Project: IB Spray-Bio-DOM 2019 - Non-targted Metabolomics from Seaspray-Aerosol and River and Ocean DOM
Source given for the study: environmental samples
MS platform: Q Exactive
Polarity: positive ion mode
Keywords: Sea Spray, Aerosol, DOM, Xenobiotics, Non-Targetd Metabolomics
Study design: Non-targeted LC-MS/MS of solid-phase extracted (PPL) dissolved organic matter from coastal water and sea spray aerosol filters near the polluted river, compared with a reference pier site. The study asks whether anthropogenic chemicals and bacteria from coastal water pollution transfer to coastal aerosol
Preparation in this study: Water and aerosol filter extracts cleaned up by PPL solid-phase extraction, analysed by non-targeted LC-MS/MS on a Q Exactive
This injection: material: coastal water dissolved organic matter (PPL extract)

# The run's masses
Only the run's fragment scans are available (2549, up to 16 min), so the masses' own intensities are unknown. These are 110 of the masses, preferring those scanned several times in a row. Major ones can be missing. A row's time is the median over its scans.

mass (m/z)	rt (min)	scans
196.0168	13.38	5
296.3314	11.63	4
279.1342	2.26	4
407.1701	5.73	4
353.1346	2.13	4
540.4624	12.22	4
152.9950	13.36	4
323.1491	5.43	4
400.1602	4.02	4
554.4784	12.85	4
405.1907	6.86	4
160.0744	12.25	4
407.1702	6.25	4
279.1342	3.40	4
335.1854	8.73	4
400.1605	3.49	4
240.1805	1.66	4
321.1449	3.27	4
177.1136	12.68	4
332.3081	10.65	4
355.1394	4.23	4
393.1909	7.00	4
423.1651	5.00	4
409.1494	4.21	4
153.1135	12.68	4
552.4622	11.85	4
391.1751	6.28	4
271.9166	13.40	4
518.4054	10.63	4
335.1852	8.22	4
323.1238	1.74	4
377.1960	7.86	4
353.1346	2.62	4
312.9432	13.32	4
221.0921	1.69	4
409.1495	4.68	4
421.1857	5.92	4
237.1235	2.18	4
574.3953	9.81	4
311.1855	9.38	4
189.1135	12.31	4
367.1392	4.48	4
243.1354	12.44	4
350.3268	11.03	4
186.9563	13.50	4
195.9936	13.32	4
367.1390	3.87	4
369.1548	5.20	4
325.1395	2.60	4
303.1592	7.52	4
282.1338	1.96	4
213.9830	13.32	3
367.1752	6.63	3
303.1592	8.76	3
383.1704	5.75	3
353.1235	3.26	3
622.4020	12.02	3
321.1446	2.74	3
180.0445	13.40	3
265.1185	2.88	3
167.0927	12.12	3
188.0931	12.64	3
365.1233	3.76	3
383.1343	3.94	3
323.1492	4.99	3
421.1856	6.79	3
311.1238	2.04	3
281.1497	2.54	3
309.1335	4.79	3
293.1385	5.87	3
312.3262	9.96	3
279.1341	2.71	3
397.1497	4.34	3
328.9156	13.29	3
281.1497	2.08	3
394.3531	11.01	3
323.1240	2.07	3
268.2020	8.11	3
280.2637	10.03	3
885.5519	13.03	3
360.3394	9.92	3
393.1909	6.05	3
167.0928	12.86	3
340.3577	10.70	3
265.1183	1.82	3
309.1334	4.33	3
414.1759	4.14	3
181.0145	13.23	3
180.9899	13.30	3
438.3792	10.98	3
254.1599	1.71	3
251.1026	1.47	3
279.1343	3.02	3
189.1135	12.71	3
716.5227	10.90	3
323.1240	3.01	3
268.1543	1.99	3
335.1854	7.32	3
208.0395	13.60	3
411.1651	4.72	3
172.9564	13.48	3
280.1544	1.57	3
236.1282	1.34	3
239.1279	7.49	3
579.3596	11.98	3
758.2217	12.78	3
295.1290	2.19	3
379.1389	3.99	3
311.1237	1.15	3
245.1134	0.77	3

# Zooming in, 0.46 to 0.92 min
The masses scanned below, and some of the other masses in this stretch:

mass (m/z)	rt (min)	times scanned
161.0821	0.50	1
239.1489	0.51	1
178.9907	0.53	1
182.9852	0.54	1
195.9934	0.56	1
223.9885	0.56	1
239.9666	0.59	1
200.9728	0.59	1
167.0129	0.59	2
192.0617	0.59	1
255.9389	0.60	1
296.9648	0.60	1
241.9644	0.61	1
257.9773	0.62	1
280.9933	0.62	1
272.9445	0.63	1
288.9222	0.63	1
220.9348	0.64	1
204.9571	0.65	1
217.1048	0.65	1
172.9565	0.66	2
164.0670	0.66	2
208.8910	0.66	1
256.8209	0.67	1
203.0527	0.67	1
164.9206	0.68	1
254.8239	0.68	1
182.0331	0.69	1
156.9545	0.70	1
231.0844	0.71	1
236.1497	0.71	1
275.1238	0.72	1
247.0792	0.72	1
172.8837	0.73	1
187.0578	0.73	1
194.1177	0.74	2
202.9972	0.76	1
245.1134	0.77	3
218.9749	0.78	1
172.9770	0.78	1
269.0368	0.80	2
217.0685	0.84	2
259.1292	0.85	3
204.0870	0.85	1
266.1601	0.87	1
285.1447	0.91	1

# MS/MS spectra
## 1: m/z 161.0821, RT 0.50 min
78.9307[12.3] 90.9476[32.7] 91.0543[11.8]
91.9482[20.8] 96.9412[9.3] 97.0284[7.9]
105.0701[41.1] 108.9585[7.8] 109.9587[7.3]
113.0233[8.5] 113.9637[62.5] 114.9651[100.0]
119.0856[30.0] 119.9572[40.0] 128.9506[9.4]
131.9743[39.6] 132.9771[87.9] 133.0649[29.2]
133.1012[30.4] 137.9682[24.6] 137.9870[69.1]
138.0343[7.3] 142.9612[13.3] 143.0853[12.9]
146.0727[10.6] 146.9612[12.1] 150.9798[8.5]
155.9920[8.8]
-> Tentative composition C8H9N4+. This scan alone may not settle the call. Some main peaks are unassigned, so the spectrum may be mixed.

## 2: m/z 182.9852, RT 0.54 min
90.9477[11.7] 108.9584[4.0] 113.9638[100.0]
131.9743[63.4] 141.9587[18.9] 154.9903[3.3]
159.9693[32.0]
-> Reads as inorganic or metal-containing ion.

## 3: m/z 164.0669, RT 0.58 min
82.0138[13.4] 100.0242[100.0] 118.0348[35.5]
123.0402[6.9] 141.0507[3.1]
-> Likely magnesium adduct ion: MgC6H10N3O+.

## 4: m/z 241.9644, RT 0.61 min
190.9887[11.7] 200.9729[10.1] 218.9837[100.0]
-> Reads as inorganic or metal-containing ion.

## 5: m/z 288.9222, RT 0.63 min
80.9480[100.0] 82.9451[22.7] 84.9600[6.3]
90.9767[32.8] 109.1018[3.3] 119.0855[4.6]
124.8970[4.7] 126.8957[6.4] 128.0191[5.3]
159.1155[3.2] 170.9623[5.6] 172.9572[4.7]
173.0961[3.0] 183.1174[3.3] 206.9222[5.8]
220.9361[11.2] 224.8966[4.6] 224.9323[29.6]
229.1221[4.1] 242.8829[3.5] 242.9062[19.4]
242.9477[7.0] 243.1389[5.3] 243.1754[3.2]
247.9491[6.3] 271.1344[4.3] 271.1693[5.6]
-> Reads as inorganic or metal-containing ion.

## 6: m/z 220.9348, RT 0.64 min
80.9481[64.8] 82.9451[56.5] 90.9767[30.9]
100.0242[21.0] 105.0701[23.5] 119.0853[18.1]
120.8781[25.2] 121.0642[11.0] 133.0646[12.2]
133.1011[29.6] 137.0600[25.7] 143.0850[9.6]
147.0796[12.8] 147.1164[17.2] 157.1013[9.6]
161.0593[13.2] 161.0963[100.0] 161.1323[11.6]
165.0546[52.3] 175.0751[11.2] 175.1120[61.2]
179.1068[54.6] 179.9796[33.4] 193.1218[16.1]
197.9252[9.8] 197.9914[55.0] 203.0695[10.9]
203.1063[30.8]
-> Formula: undetermined. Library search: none.

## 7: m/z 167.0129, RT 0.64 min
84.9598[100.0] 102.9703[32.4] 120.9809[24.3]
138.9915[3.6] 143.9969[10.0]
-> Reads as inorganic or metal-containing ion.

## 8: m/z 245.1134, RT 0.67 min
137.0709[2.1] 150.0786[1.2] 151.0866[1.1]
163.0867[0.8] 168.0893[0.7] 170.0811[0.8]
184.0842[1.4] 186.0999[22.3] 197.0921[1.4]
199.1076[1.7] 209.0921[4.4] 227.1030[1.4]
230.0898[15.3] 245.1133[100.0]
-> [M+H]+ of C10H16N2O5, probably Palythine, COC1=C(NCC(=O)O)CC(O)(CO)CC1=N. Class: Carboxylic acids and derivatives.
Assigned peaks: 137.0709 C7H9N2O+ | 151.0866 C8H11N2O+ loss of C2H6O4 | 197.0921 C9H13N2O3+ loss of CH4O2 | 199.1076 C9H15N2O3+ loss of CH2O2 | 209.0921 C10H13N2O3+ loss of 2 H2O | 227.1030 C10H15N2O4+ loss of H2O | 230.0898 C9H14N2O5+• | 245.1133 C10H17N2O5+ (precursor)
Possible structures for C10H16N2O5 [M+H]+ (probability): Palythine, COC1=C(NCC(=O)O)CC(O)(CO)CC1=N: 79% | other: 21%

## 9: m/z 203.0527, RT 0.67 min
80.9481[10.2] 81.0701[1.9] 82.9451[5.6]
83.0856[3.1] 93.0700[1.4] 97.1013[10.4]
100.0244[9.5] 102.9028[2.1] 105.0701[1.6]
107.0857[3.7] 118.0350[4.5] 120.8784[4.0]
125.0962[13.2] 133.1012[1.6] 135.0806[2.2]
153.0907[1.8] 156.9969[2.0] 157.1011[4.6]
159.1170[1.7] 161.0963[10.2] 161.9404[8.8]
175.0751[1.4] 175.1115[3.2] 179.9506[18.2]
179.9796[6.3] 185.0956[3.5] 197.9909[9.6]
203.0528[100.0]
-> Tentative composition C6H12NaO6+. This scan alone may not settle the call.

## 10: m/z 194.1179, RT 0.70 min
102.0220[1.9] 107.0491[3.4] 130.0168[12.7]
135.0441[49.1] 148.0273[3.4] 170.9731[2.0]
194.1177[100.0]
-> Tentative composition C11H16NO2+.
Assigned peaks: 107.0491 C7H7O+ loss of C4H9NO | 135.0441 C8H7O2+ loss of C3H9N | 194.1177 C11H16NO2+ (precursor)
Possible structures for C11H16NO2 [M]+ (probability): (4-carboxyphenyl)methyl-trimethylazanium, C[N+](C)(C)Cc1ccc(C(=O)O)cc1: 26% | other: 74%

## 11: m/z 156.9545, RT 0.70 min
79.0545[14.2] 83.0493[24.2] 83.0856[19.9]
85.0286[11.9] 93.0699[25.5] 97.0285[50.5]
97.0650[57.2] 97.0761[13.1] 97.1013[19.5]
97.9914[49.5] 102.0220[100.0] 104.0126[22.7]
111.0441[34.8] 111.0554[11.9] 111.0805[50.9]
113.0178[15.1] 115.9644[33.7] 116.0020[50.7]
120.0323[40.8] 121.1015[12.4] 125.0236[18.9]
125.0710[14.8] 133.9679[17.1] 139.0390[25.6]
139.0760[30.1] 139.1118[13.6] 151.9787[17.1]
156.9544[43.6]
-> Formula: undetermined. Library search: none.

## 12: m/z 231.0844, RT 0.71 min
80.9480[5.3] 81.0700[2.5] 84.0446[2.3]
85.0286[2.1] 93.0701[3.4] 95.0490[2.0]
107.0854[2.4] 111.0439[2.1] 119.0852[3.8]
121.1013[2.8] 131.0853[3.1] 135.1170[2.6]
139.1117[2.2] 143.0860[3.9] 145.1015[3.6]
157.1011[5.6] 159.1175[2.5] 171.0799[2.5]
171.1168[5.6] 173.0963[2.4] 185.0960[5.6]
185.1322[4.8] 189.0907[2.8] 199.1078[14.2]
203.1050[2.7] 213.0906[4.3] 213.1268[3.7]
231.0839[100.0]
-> Tentative composition C8H16NaO6+. This scan alone may not settle the call.

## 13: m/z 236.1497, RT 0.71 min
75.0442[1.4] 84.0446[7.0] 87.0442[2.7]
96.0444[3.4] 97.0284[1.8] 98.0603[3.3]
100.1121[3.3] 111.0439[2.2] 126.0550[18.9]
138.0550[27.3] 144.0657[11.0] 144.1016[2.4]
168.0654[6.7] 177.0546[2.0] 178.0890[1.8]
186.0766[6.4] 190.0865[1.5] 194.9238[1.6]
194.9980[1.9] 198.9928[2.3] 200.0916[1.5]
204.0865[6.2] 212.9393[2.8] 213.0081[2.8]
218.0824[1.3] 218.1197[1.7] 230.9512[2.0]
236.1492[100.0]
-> Small ions: 144.1016 C7H14NO2+, 100.1121 C6H14N+, 87.0442 C4H7O2+, 75.0442 C3H7O2+. Formula: undetermined. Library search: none.

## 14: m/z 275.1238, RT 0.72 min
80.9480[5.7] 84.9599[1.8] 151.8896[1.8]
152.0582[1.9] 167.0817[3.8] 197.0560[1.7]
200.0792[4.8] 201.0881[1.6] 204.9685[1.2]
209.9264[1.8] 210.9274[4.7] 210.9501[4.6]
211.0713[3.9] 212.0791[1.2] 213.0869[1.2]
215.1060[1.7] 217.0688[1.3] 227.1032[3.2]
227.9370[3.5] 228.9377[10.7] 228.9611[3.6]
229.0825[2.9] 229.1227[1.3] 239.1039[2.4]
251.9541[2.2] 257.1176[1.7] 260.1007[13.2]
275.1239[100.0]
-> Likely formula C11H18N2O6 ([M+H]+, ion C11H19N2O6+).

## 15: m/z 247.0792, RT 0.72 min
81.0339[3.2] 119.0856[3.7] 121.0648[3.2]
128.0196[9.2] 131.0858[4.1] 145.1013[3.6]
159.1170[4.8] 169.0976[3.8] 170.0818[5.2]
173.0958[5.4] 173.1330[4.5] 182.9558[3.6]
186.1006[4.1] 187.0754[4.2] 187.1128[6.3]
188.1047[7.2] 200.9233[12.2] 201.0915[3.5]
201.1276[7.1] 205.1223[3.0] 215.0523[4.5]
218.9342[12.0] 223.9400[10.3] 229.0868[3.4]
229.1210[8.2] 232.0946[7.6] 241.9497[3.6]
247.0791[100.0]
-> Mass differences fit CH4O to 215.0523. Small ions: 173.0958 C12H13O+, 170.0818 C8H12NO3+, 159.1170 C12H15+, 145.1013 C11H13+, 131.0858 C10H11+, 121.0648 C8H9O+, 119.0856 C9H11+, 81.0339 C5H5O+. Formula: undetermined. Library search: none.

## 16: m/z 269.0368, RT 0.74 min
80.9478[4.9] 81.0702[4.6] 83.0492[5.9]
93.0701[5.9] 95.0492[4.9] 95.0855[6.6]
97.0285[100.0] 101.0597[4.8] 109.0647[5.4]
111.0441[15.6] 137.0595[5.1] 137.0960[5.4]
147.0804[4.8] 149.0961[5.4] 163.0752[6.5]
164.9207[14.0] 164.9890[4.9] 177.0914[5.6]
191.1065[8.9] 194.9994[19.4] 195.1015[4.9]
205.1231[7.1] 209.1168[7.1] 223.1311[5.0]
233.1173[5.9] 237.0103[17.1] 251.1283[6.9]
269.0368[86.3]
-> Mass differences fit CH4O to 237.0103. Candidate ion formulas, none certain: C16H10ClO2+, score 0.46. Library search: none.

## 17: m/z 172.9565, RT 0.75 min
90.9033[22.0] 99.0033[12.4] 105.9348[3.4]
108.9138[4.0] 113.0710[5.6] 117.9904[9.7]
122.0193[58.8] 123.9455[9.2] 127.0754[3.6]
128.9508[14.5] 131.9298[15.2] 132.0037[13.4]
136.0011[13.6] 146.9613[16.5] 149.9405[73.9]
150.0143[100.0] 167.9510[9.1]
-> Reads as inorganic or metal-containing ion.

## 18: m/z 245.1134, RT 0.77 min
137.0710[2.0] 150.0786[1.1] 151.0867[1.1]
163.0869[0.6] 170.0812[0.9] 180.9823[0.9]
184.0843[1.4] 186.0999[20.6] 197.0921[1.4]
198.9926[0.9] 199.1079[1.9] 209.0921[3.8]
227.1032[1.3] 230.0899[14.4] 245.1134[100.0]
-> [M+H]+ of C10H16N2O5, probably Palythine, COC1=C(NCC(=O)O)CC(O)(CO)CC1=N. Class: Carboxylic acids and derivatives.
Assigned peaks: 137.0710 C7H9N2O+ | 151.0867 C8H11N2O+ loss of C2H6O4 | 170.0812 C8H12NO3+ (piece *C1=C(OC)C(=N)CC(O)(CO)C1) | 197.0921 C9H13N2O3+ loss of CH4O2 | 199.1079 C9H15N2O3+ loss of CH2O2 | 209.0921 C10H13N2O3+ loss of 2 H2O | 227.1032 C10H15N2O4+ loss of H2O | 230.0899 C9H14N2O5+• | 245.1134 C10H17N2O5+ (precursor)
Possible structures for C10H16N2O5 [M+H]+ (probability): Palythine, COC1=C(NCC(=O)O)CC(O)(CO)CC1=N: 79% | other: 21%

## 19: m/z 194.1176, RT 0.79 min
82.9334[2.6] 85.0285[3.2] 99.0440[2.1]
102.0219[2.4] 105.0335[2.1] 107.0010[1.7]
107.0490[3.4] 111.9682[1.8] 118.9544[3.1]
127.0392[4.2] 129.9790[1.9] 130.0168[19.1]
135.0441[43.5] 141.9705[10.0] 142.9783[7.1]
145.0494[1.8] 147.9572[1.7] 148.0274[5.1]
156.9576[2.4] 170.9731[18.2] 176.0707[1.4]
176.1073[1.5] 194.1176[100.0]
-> The ion is C11H16NO2+.

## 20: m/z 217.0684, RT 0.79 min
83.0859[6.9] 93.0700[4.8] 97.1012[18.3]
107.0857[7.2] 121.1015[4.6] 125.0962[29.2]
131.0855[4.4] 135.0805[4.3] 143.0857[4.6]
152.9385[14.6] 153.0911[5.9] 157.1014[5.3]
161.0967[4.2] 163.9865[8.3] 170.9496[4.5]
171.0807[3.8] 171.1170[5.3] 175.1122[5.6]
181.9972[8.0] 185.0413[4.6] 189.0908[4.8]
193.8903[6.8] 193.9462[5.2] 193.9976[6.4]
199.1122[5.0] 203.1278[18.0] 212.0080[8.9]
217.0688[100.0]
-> Tentative composition C7H14NaO6+. This scan alone may not settle the call.

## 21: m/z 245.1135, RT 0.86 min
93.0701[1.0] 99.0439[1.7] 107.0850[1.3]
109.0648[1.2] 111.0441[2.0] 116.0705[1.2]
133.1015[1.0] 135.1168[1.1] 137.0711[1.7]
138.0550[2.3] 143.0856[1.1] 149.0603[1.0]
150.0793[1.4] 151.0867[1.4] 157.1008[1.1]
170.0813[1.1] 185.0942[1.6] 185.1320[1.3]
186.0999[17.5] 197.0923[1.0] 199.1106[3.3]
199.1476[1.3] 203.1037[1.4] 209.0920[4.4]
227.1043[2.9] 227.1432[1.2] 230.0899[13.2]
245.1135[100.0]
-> [M+H]+ of C10H16N2O5, probably Palythine, COC1=C(NCC(=O)O)CC(O)(CO)CC1=N. Class: Carboxylic acids and derivatives.
Assigned peaks: 93.0701 C7H9+ | 99.0439 C5H7O2+ | 107.0850 C8H11+ | 109.0648 C7H9O+ | 111.0441 C6H7O2+ | 116.0705 C5H10NO2+ | 137.0711 C7H9N2O+ | 138.0550 C7H8NO2+ | 149.0603 C9H9O2+ | 151.0867 C8H11N2O+ loss of C2H6O4 | 170.0813 C8H12NO3+ (piece *C1=C(OC)C(=N)CC(O)(CO)C1) | 197.0923 C9H13N2O3+ loss of CH4O2 | 203.1037 C8H15N2O4+ loss of C2H2O | 209.0920 C10H13N2O3+ loss of 2 H2O | 230.0899 C9H14N2O5+• | 245.1135 C10H17N2O5+ (precursor)
Possible structures for C10H16N2O5 [M+H]+ (probability): Palythine, COC1=C(NCC(=O)O)CC(O)(CO)CC1=N: 74% | other: 26%

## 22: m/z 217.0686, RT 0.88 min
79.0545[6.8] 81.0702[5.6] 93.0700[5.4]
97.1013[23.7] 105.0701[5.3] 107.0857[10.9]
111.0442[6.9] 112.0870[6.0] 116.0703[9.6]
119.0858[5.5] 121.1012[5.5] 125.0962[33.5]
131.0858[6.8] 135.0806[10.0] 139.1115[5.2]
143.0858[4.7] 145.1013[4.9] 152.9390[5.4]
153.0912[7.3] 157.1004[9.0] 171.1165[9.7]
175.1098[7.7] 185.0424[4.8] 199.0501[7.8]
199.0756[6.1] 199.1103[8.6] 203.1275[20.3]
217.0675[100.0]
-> Tentative composition C7H14NaO6+. This scan alone may not settle the call.

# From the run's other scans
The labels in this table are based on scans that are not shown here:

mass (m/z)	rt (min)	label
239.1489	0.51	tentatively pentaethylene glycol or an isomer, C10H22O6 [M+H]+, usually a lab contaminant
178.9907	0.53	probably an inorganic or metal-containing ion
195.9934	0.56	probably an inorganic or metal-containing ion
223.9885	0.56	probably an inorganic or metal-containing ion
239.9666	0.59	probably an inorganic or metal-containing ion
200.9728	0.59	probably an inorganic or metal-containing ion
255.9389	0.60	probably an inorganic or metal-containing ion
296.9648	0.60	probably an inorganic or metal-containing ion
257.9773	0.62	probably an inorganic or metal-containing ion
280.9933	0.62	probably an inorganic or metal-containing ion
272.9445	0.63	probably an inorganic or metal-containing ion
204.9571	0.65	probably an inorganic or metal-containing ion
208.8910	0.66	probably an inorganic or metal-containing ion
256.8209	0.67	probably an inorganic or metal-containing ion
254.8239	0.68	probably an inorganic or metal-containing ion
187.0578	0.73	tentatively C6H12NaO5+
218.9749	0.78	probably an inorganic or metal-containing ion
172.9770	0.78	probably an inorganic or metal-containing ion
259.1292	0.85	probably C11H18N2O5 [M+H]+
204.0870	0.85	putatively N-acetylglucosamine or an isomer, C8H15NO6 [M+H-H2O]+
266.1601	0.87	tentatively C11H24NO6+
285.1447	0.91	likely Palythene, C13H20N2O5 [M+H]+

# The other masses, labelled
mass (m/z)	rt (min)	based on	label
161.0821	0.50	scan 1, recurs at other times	tentatively C8H9N4+ (the spectrum may be mixed) (perhaps background, or a peak's tail)
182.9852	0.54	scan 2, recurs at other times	probably an inorganic or metal-containing ion (perhaps background, or a peak's tail)
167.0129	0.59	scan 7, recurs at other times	probably an inorganic or metal-containing ion (perhaps background, or a peak's tail)
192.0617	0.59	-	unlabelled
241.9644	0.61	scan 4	probably an inorganic or metal-containing ion
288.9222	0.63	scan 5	probably an inorganic or metal-containing ion
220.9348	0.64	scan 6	unlabelled
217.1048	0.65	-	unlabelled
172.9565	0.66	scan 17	probably an inorganic or metal-containing ion
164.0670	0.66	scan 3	probably a magnesium adduct ion
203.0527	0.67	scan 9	tentatively C6H12NaO6+
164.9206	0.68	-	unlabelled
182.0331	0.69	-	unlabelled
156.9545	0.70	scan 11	unlabelled
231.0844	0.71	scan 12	tentatively C8H16NaO6+
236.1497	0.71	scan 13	unlabelled
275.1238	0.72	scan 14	probably C11H18N2O6 [M+H]+
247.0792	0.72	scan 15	unlabelled
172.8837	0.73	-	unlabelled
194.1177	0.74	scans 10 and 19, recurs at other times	tentatively C11H16NO2+ (perhaps background, or a peak's tail)
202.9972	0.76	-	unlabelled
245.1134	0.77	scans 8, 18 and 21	likely Palythine, C10H16N2O5 [M+H]+
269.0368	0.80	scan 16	unlabelled
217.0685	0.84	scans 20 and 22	tentatively C7H14NaO6+